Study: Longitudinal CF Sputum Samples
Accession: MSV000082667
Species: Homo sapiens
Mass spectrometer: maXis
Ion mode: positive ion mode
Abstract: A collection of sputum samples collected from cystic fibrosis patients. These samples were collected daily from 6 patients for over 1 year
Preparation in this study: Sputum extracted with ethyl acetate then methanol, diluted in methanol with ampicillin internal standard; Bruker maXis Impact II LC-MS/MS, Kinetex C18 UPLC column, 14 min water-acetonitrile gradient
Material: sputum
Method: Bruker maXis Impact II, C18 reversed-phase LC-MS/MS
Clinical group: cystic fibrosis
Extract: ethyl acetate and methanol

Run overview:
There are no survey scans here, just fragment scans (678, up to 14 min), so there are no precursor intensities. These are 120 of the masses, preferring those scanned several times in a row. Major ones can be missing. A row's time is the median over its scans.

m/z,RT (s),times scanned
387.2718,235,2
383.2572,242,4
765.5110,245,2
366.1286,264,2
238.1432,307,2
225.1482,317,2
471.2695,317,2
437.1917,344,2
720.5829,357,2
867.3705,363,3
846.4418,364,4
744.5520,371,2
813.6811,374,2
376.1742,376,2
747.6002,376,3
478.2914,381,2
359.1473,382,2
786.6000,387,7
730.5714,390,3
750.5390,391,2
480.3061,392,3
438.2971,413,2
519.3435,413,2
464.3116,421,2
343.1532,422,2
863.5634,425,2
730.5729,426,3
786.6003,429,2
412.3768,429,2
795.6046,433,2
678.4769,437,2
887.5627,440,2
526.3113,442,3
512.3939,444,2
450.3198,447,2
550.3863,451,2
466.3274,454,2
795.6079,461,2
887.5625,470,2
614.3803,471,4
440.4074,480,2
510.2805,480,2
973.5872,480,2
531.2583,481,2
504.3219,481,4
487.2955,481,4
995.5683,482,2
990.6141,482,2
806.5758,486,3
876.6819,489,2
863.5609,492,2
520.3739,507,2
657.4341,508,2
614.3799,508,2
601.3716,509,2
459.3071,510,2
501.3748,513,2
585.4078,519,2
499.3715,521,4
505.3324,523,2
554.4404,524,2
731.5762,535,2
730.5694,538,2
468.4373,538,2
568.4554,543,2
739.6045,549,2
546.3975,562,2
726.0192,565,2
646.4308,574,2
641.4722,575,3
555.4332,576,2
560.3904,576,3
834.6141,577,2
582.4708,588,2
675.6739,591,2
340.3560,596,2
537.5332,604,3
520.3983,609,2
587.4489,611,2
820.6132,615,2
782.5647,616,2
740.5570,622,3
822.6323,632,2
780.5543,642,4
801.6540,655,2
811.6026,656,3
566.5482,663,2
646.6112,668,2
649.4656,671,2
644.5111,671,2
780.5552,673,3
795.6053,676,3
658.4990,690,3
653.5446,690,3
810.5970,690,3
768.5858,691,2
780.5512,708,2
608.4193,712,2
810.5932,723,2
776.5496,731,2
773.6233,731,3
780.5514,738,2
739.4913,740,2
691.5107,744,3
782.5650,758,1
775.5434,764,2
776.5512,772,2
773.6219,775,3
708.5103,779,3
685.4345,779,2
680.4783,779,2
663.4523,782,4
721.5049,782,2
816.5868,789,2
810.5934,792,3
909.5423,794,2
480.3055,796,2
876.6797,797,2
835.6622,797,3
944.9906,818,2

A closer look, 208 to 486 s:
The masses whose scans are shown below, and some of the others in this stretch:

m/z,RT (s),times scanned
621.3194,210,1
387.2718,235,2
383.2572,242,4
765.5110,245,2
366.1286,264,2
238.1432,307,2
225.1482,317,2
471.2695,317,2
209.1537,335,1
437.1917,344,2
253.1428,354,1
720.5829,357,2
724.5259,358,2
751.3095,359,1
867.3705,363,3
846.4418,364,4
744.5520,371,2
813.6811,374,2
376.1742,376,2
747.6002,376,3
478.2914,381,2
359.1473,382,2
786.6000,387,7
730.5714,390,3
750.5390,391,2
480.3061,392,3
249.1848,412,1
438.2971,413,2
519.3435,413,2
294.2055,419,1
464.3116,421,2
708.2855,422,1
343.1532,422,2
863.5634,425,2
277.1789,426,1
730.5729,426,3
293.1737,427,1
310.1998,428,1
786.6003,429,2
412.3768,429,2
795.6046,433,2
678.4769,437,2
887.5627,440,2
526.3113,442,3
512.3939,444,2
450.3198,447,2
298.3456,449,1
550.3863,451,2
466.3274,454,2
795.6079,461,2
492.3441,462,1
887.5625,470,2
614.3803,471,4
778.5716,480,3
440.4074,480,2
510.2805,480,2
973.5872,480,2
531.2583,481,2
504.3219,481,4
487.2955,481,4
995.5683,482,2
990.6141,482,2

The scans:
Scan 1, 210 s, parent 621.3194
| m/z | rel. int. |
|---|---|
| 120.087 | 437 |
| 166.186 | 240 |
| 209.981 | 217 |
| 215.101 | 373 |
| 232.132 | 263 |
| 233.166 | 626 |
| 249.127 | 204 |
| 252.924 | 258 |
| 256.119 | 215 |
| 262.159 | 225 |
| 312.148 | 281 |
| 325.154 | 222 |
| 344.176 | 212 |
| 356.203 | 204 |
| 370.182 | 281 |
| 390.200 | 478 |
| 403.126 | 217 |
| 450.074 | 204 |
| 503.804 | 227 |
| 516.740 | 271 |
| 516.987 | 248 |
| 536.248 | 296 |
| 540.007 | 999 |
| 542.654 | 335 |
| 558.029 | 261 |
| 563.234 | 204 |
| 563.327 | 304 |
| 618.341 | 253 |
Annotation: Best ion formula, uncertain: C29H45N6O9+. A better scan would help confirm this. Estimated probability 0.74.
Fragment ions: 536.248 C28H34N5O6+; 403.126 C18H19N4O7+; 344.176 C10H26N5O8+; 325.154 C19H21N2O3+; 262.159 C19H20N+; 249.127 C18H17O+; 233.166 C14H21N2O+; 232.132 C14H18NO2+; 215.101 C9H15N2O4+
Structure candidates for C29H44N6O9 [M+H]+, most likely first: CC(C)CC(NC(=O)C(NC(=O)C(N)CCC(=O)O)C(C)C)C(=O)NC(Cc1ccccc1)C(=O)NC(CC(N)=O)C(=O)O, p=12%; CC(C)CC(NC(=O)C(N)Cc1ccccc1)C(=O)NC(CC(=O)O)C(=O)NC(CCC(N)=O)C(=O)NC(C(=O)O)C(C)C, p=4%; something else, p=84%

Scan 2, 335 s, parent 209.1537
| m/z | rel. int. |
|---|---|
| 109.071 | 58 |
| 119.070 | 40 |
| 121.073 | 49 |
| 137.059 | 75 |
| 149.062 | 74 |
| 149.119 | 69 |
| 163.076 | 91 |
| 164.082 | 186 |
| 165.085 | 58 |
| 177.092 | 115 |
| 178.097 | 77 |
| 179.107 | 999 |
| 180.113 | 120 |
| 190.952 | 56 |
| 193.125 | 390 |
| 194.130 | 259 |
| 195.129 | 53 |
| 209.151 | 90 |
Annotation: Best ion formula, uncertain: C13H21O2+. A better scan would help confirm this. Estimated probability 0.78.
Fragment ions: 179.107 C11H15O2+ (loss of C2H6); 137.059 C8H9O2+ (loss of C5H12)

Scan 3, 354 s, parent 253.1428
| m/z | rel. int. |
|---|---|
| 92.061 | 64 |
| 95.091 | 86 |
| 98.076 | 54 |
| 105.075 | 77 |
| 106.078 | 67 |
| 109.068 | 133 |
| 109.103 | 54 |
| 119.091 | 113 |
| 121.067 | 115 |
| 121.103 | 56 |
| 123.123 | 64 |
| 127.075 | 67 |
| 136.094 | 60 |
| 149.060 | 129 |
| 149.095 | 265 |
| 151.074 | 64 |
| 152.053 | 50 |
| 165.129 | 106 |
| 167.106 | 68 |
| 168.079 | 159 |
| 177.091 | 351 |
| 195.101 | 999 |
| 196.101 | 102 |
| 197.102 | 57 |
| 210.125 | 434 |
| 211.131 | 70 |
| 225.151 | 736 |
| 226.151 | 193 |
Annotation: Best ion formula, uncertain: C14H21O4+. A better scan would help confirm this. Estimated probability 0.81.
Fragment ions: 195.101 C11H15O3+ (loss of C3H6O); 177.091 C11H13O2+ (loss of C3H8O2); 167.106 C10H15O2+ (loss of C4H6O2); 151.074 C9H11O2+; 149.095 C10H13O+; 149.060 C9H9O2+; 127.075 C7H11O2+

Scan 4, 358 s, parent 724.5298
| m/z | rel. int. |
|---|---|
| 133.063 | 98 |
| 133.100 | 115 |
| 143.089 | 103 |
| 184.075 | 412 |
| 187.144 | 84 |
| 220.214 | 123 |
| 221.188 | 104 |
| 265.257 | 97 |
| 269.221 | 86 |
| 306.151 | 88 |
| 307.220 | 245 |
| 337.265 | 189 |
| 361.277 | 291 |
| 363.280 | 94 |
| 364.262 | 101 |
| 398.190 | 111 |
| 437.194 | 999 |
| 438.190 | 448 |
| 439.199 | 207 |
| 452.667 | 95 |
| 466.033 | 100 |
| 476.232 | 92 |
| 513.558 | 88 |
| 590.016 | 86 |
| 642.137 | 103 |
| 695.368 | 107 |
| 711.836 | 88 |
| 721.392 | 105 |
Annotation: Best ion formula, uncertain: C41H75NO7P+. A better scan would help confirm this. Much of the strong signal is not assigned to this ion.

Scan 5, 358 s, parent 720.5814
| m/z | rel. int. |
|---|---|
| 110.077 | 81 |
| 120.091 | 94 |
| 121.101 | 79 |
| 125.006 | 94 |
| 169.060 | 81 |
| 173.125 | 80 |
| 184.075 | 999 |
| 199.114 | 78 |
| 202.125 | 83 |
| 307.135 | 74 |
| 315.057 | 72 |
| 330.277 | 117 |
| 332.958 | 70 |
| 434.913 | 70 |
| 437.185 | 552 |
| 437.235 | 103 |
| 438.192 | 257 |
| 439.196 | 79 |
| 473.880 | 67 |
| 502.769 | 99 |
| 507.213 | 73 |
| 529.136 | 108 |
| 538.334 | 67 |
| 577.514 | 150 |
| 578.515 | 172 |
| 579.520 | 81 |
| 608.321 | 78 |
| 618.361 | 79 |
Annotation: Tentatively the lipid PC O-32:0 (C40H82NO7P, [M+H]+). A better scan would help confirm this. Estimated probability 0.65.
Fragment ions: 330.277 C22H36NO+; 121.101 C9H13+

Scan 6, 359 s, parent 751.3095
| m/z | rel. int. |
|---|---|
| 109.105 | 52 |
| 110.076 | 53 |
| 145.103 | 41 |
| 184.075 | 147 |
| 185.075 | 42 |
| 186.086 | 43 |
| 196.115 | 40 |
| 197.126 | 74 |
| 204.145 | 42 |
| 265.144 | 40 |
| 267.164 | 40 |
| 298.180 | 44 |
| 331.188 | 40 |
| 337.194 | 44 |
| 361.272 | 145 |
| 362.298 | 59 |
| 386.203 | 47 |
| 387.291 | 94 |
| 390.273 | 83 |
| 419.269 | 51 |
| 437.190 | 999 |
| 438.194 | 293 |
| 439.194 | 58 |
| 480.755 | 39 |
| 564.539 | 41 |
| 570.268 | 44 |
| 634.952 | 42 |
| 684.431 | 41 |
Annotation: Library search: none. No confident formula.

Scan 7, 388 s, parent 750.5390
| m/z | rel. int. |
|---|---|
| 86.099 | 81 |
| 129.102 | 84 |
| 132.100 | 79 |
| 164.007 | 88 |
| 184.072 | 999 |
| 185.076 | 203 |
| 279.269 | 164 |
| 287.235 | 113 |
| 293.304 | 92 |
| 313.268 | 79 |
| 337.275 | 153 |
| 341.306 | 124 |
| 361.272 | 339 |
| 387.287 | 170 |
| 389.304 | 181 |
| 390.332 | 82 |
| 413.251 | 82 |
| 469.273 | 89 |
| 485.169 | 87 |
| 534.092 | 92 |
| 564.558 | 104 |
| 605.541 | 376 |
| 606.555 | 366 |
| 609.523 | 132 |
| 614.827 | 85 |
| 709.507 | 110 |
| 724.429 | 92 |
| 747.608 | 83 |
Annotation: Best ion formula, uncertain: C43H77NO7P+. Estimated probability 0.60.
Fragment ions: 609.523 C41H69O3+; 606.555 C42H72NO+; 469.273 C25H42O6P+; 389.304 C25H41O3+; 387.287 C25H39O3+; 361.272 C23H37O3+; 287.235 C20H31O+; 279.269 C19H35O+; 132.100 C6H14NO2+

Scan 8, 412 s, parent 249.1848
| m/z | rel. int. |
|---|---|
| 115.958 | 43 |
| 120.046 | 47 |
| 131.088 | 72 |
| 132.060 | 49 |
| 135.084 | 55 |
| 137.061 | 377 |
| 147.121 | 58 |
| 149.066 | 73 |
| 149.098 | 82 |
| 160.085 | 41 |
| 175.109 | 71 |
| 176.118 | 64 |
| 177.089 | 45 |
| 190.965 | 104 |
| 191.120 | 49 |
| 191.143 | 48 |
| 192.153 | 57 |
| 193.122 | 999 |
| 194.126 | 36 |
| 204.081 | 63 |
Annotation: C16H25O2+; most likely C16H24O2 as [M+H]+. No structure assigned. A better scan would help confirm this. Estimated probability 0.82.
Fragment ions: 193.122 C12H17O2+ (loss of C4H8); 191.143 C13H19O+ (loss of C3H6O); 177.089 C11H13O2+ (loss of C5H12); 137.061 C8H9O2+

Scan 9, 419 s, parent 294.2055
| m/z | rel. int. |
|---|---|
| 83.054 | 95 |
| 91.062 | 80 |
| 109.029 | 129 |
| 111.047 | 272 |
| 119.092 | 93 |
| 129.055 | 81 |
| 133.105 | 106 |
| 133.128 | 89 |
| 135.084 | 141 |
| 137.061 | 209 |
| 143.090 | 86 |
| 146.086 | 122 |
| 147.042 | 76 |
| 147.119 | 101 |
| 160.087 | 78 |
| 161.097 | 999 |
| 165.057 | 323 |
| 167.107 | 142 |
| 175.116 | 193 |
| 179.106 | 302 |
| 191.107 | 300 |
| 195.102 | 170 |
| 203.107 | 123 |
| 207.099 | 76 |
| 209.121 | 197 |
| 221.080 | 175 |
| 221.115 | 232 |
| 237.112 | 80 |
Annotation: Composition C17H28NO3+; not identified further. Estimated probability 0.97.
Fragment ions: 221.115 C13H17O3+ (loss of C4H11N); 195.102 C11H15O3+ (loss of C6H13N); 191.107 C12H15O2+; 179.106 C11H15O2+; 167.107 C10H15O2+; 161.097 C11H13O+; 129.055 C6H9O3+; 109.029 C6H5O2+

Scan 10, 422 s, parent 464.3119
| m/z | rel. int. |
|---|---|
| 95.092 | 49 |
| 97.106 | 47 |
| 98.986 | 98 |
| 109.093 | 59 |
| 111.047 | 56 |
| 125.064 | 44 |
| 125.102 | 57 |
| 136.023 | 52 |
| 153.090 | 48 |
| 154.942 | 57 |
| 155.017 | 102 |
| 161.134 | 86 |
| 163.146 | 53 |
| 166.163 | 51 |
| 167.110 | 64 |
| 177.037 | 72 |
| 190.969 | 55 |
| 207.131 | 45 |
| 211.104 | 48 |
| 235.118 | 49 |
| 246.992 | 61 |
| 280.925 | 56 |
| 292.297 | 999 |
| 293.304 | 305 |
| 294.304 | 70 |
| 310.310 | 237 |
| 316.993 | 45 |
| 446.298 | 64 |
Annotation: Composition C23H47NO6P+; not identified further. Estimated probability 0.92. Likely class: Glycerophospholipids.
Fragment ions: 446.298 C23H45NO5P+ (loss of H2O); 310.310 C20H40NO+; 292.297 C20H38N+; 153.090 C9H13O2+

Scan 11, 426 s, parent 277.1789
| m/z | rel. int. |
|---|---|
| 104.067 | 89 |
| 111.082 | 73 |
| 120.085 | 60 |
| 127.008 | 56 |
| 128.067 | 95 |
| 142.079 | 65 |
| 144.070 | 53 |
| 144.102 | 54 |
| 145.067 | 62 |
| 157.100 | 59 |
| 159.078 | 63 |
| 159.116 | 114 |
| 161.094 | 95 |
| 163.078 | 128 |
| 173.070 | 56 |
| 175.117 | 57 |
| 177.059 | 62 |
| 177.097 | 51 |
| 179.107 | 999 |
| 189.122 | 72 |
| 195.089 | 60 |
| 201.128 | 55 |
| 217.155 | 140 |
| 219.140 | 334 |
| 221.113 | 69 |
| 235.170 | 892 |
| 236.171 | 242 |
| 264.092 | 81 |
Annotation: C17H25O3+; most likely C17H24O3 as [M+H]+. No structure assigned. Estimated probability 0.84.
Fragment ions: 235.170 C15H23O2+ (loss of C2H2O); 201.128 C14H17O+ (loss of C3H8O2); 179.107 C11H15O2+ (loss of C6H10O); 161.094 C11H13O+; 159.116 C12H15+; 157.100 C12H13+

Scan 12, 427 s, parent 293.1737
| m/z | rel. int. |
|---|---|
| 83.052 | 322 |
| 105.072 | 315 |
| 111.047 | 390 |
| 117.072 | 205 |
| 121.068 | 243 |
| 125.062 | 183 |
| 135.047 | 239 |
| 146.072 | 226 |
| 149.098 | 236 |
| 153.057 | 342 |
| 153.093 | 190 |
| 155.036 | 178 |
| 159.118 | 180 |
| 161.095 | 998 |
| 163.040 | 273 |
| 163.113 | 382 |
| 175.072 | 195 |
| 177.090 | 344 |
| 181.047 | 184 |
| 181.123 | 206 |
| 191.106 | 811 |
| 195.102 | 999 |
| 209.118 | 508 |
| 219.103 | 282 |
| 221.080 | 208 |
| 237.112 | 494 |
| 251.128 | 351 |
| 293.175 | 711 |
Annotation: C17H25O4+; most likely C17H24O4 as [M+H]+. No structure assigned. A better scan would help confirm this. Estimated probability 0.79.
Fragment ions: 293.175 C17H25O4+ precursor; 251.128 C14H19O4+ (loss of C3H6); 237.112 C13H17O4+ (loss of C4H8); 221.080 C12H13O4+ (loss of C5H12); 219.103 C13H15O3+ (loss of C4H10O); 209.118 C12H17O3+ (loss of C5H8O); 195.102 C11H15O3+ (loss of C6H10O); 191.106 C12H15O2+; 181.123 C11H17O2+; 177.090 C11H13O2+; 163.040 C9H7O3+; 161.095 C11H13O+

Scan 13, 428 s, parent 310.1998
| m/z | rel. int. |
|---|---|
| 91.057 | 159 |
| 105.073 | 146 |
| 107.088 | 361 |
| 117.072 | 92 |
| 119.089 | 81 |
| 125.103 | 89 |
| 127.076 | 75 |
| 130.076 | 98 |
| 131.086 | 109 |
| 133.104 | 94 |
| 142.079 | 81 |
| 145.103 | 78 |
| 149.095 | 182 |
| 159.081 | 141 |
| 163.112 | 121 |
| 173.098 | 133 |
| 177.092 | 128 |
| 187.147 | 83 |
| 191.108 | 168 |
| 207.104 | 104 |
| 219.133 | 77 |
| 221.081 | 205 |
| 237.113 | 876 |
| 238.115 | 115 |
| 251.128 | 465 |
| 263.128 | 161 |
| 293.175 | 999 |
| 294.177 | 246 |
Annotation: Appears at about the same time as scan 12, and together they fit one molecule, C17H24O4, as [M+H]+ there and [M+NH4]+ here. That would make the ion C17H28NO4+.
Fragment ions: 293.175 C17H25O4+ (loss of NH3); 251.128 C14H19O4+ (loss of C3H9N); 237.113 C13H17O4+ (loss of C4H11N); 191.108 C12H15O2+; 187.147 C14H19+; 163.112 C11H15O+; 159.081 C11H11O+; 149.095 C10H13O+; 131.086 C10H11+; 127.076 C7H11O2+

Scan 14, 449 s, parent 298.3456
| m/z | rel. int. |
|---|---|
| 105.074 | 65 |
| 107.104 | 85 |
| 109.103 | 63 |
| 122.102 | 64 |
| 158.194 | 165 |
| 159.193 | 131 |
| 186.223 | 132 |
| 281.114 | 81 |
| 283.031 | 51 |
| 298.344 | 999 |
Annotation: Composition C20H44N+; not identified further. A better scan would help confirm this.

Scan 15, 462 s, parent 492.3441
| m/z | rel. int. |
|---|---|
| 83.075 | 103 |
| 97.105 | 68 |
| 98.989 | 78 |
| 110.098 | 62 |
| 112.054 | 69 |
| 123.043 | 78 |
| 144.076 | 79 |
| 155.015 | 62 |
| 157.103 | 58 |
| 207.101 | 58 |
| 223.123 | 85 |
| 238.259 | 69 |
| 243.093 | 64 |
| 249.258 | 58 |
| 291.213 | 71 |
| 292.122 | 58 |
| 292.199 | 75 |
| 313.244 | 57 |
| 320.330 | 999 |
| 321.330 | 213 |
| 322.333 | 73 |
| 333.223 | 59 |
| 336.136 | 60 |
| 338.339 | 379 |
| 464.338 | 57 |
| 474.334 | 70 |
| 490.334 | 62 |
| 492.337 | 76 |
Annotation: Composition C25H51NO6P+; not identified further. Estimated probability 0.92. Likely class: Glycerophospholipids.
Fragment ions: 474.334 C25H49NO5P+ (loss of H2O); 338.339 C22H44NO+; 320.330 C22H42N+; 249.258 C18H33+; 207.101 C12H15O3+; 123.043 C7H7O2+; 110.098 C7H12N+

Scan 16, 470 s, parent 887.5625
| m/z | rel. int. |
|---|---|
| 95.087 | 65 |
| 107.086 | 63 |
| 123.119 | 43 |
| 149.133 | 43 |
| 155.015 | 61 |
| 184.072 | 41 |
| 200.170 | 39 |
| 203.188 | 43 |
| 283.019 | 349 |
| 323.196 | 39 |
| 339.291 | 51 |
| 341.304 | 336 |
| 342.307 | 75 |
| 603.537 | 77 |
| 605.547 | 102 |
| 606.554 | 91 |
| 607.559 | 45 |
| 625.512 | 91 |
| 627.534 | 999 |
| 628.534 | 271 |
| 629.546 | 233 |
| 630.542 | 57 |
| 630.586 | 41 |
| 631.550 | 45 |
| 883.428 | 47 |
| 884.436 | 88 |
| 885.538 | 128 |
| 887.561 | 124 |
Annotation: Probably PI 38:4, C47H83O13P, as [M+H]+. A better scan would help confirm this. Estimated probability 0.72.
Fragment ions: 887.561 C47H84O13P+ precursor; 627.534 C41H71O4+; 605.547 C39H73O4+; 603.537 C39H71O4+; 341.304 C21H41O3+; 339.291 C21H39O3+; 283.019 C8H12O9P+; 149.133 C11H17+; 107.086 C8H11+

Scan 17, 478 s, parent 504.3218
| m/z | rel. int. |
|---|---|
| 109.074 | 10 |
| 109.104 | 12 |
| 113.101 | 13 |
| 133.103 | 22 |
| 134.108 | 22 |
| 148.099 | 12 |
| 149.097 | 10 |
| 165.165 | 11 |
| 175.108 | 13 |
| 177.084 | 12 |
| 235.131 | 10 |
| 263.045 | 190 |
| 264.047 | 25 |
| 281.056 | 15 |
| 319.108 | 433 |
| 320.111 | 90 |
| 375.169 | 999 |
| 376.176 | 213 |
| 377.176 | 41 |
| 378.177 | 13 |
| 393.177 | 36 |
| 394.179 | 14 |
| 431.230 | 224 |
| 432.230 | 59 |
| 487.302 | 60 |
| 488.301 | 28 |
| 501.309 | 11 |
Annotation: Tentatively CC(C)(C)c1cc2c(c(C(C)(C)C)c1)OP(=O)(O)Oc1c(cc(C(C)(C)C)cc1C(C)(C)C)C2 (C29H43O4P, [M+NH4]+). Estimated probability 0.60.
Fragment ions: 431.230 C25H36O4P+ (loss of C4H11N); 375.169 C21H28O4P+; 319.108 C17H20O4P+; 263.045 C13H12O4P+
Structure candidates for C29H43O4P [M+NH4]+, most likely first: CC(C)(C)c1cc2c(c(C(C)(C)C)c1)OP(=O)(O)Oc1c(cc(C(C)(C)C)cc1C(C)(C)C)C2, p=60%; something else, p=40%

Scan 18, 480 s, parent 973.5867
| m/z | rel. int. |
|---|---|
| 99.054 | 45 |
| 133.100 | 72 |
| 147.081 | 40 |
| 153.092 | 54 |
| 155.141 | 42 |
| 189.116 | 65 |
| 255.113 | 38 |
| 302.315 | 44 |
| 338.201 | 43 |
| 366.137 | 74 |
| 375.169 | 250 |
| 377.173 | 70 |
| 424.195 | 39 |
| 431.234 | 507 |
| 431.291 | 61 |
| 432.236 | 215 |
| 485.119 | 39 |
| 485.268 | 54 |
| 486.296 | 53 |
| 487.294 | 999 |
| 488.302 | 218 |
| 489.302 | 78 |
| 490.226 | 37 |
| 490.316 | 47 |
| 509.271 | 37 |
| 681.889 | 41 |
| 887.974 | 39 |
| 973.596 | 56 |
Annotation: Appears at about the same time as scan 17, and the two masses fit one molecule, C29H43O4P, as [M+NH4]+ there and [2M+H]+ here. That would make the ion C58H87O8P2+.
Fragment ions: 973.596 C58H87O8P2+ precursor; 155.141 C10H19O+; 153.092 C9H13O2+; 147.081 C10H11O+; 133.100 C10H13+

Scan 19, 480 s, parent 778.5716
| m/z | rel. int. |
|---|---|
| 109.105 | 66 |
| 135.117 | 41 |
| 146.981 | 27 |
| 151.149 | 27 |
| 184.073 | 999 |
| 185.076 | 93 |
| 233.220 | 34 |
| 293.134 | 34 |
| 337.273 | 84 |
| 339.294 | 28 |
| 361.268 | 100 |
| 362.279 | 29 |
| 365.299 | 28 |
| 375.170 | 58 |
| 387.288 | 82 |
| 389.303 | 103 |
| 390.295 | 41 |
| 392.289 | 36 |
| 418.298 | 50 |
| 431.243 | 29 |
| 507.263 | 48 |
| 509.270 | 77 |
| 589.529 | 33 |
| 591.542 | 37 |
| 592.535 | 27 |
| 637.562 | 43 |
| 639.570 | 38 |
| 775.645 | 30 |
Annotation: Best ion formula, uncertain: C45H81NO7P+. Estimated probability 0.73.
Fragment ions: 389.303 C25H41O3+; 387.288 C25H39O3+; 337.273 C21H37O3+; 135.117 C10H15+

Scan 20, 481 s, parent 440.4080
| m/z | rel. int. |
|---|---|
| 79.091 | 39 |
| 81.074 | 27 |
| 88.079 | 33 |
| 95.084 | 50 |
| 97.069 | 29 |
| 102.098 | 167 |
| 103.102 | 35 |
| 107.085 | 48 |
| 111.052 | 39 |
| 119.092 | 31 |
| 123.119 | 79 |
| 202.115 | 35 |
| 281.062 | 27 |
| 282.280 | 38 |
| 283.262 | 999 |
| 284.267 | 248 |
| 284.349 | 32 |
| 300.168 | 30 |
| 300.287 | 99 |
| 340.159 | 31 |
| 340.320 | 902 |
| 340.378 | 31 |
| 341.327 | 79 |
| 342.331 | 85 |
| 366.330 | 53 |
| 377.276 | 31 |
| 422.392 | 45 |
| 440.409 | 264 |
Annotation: Best ion formula, uncertain: C27H54NO3+. A better scan would help confirm this. Estimated probability 0.70.
Fragment ions: 440.409 C27H54NO3+ precursor; 340.320 C21H42NO2+; 300.287 C18H38NO2+; 283.262 C18H35O2+; 107.085 C8H11+; 95.084 C7H11+

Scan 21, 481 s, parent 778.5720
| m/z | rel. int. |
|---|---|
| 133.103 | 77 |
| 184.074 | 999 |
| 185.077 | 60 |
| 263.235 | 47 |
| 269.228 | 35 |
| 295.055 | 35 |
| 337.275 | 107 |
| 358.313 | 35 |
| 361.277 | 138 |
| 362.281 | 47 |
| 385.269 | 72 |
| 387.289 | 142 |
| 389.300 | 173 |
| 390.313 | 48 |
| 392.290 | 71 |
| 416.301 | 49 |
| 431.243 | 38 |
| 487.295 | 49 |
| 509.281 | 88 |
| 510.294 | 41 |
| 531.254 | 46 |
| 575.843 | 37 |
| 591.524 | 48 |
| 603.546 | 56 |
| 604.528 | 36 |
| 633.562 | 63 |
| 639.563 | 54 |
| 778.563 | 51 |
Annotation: Best ion formula, uncertain: C45H81NO7P+. Estimated probability 0.75.
Fragment ions: 778.563 C45H81NO7P+ precursor; 510.294 C27H45NO6P+; 387.289 C25H39O3+; 337.275 C21H37O3+; 263.235 C18H31O+

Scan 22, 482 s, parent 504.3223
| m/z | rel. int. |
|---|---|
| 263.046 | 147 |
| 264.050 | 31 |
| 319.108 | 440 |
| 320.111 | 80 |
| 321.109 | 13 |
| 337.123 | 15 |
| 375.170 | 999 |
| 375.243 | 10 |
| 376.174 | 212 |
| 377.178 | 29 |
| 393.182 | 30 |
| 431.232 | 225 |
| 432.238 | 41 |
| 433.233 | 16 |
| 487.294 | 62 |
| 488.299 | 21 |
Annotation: Best ion formula, uncertain: C29H47NO4P+. Estimated probability 0.62.
Fragment ions: 487.294 C29H44O4P+ (loss of NH3); 431.232 C25H36O4P+ (loss of C4H11N); 375.170 C21H28O4P+; 319.108 C17H20O4P+
Structure candidates for C29H43O4P [M+NH4]+, most likely first: CC(C)(C)c1cc2c(c(C(C)(C)C)c1)OP(=O)(O)Oc1c(cc(C(C)(C)C)cc1C(C)(C)C)C2, p=49%; something else, p=51%

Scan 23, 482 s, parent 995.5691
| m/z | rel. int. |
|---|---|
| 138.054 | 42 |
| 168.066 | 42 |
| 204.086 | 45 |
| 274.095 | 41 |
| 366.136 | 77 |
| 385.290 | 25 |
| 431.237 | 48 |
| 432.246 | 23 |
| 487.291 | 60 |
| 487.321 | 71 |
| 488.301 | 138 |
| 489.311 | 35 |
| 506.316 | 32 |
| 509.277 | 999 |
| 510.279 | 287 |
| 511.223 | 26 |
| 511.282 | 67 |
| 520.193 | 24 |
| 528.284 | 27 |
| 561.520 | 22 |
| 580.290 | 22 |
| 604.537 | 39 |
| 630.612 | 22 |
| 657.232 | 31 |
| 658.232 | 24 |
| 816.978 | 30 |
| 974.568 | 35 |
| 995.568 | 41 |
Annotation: Comes out with scan 17, and the two masses fit one molecule, C29H43O4P, as [M+NH4]+ there and [2M+Na]+ here. Tentatively CC(C)(C)c1cc2c(c(C(C)(C)C)c1)OP(=O)(O)Oc1c(cc(C(C)(C)C)cc1C(C)(C)C)C2 (C29H43O4P, [2M+Na]+). This ion alone may not settle the call. Estimated probability 0.57.

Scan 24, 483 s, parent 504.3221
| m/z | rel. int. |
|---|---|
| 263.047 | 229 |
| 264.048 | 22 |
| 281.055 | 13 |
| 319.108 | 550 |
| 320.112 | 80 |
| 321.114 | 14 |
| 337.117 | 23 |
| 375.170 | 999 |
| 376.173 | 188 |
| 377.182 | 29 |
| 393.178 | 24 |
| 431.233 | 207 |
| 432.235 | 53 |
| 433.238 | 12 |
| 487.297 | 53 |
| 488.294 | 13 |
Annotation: Tentatively CC(C)(C)c1cc2c(c(C(C)(C)C)c1)OP(=O)(O)Oc1c(cc(C(C)(C)C)cc1C(C)(C)C)C2 (C29H43O4P, [M+NH4]+). Estimated probability 0.61.
Fragment ions: 487.297 C29H44O4P+ (loss of NH3); 431.233 C25H36O4P+ (loss of C4H11N); 375.170 C21H28O4P+; 319.108 C17H20O4P+
Structure candidates for C29H43O4P [M+NH4]+, most likely first: CC(C)(C)c1cc2c(c(C(C)(C)C)c1)OP(=O)(O)Oc1c(cc(C(C)(C)C)cc1C(C)(C)C)C2, p=61%; something else, p=39%

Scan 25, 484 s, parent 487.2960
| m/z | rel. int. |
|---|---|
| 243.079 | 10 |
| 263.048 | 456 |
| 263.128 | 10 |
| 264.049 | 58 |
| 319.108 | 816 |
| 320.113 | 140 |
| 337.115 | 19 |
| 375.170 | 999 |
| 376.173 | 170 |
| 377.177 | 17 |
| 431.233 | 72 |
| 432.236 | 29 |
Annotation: Elutes with scan 17, and the two masses fit one molecule, C29H43O4P, as [M+NH4]+ there and [M+H]+ here. Tentatively CC(C)(C)c1cc2c(c(C(C)(C)C)c1)OP(=O)(O)Oc1c(cc(C(C)(C)C)cc1C(C)(C)C)C2 (C29H43O4P, [M+H]+). Estimated probability 0.58. Likely class: Organic phosphoric acids and derivatives.
Fragment ions: 431.233 C25H36O4P+ (loss of C4H8); 375.170 C21H28O4P+; 319.108 C17H20O4P+
Structure candidates for C29H43O4P [M+H]+, most likely first: CC(C)(C)c1cc2c(c(C(C)(C)C)c1)OP(=O)(O)Oc1c(cc(C(C)(C)C)cc1C(C)(C)C)C2, p=58%; something else, p=42%

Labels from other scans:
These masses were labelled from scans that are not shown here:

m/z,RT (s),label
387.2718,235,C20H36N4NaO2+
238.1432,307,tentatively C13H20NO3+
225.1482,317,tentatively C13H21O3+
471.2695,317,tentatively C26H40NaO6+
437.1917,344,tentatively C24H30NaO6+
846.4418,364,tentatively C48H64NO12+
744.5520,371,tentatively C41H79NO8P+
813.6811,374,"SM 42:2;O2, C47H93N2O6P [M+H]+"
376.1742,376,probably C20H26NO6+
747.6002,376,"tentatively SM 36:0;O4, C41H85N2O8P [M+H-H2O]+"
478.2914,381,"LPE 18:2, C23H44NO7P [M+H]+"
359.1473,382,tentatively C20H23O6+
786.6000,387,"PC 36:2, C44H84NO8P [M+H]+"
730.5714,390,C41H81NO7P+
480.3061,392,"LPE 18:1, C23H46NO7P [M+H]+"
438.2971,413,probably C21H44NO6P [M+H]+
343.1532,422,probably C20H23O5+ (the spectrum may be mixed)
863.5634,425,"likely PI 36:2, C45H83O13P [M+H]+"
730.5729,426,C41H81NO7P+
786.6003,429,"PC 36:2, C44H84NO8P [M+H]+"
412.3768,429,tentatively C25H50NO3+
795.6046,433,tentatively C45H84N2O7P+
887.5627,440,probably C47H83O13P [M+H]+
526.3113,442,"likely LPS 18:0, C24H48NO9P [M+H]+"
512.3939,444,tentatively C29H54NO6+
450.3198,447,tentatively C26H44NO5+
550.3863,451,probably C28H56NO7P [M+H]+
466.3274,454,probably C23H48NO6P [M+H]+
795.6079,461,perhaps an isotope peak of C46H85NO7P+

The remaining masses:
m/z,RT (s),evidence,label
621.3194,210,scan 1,tentatively C29H45N6O9+
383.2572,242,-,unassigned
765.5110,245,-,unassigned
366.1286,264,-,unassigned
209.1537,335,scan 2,tentatively C13H21O2+
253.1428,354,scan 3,tentatively C14H21O4+
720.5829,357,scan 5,"tentatively PC O-32:0, C40H82NO7P [M+H]+"
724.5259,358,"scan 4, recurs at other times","tentatively C41H75NO7P+ (the spectrum may be mixed) (perhaps background, or a peak's tail)"
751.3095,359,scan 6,unassigned
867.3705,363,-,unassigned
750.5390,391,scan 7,tentatively C43H77NO7P+
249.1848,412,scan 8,probably C16H24O2 [M+H]+
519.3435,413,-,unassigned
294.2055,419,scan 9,C17H28NO3+
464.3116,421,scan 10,C23H47NO6P+
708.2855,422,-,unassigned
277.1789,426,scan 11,probably C17H24O3 [M+H]+
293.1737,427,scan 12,probably C17H24O4 [M+H]+
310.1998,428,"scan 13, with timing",probably [M+NH4]+ of the molecule that gives 293.1737 (C17H24O4)
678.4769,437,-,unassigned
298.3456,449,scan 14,probably C20H44N+
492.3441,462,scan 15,C25H51NO6P+
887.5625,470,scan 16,"likely PI 38:4, C47H83O13P [M+H]+"
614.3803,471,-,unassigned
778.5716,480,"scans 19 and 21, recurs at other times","tentatively C45H81NO7P+ (perhaps background, or a peak's tail)"
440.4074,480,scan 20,tentatively C27H54NO3+
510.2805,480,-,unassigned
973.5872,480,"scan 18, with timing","probably [2M+H]+ of the molecule that gives 487.2955 (C29H43O4P), usually a lab contaminant"
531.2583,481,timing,"probably [M+2Na-H]+ of the molecule that gives 487.2955 (C29H43O4P), usually a lab contaminant"
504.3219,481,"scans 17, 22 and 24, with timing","probably [M+NH4]+ of the molecule that gives 487.2955 (C29H43O4P), usually a lab contaminant"
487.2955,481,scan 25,"tentatively CC(C)(C)c1cc2c(c(C(C)(C)C)c1)OP(=O)(O)Oc1c(cc(C(C)(C)C)cc1C(C)(C)C)C2, C29H43O4P [M+H]+, usually a lab contaminant"
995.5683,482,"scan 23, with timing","probably [2M+Na]+ of the molecule that gives 487.2955 (C29H43O4P), usually a lab contaminant"
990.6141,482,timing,"probably [2M+NH4]+ of the molecule that gives 487.2955 (C29H43O4P), usually a lab contaminant"

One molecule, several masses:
- At 427 s, 2 masses probably come from one molecule, C17H24O4: 293.1737 [M+H]+ and 310.1998 [M+NH4]+.
- At 481 s, 6 masses probably come from one molecule, tentatively CC(C)(C)c1cc2c(c(C(C)(C)C)c1)OP(=O)(O)Oc1c(cc(C(C)(C)C)cc1C(C)(C)C)C2 (C29H43O4P), usually a lab contaminant: 487.2955 [M+H]+, 504.3219 [M+NH4]+, 531.2583 [M+2Na-H]+, 973.5872 [2M+H]+, 995.5683 [2M+Na]+ and 990.6141 [2M+NH4]+.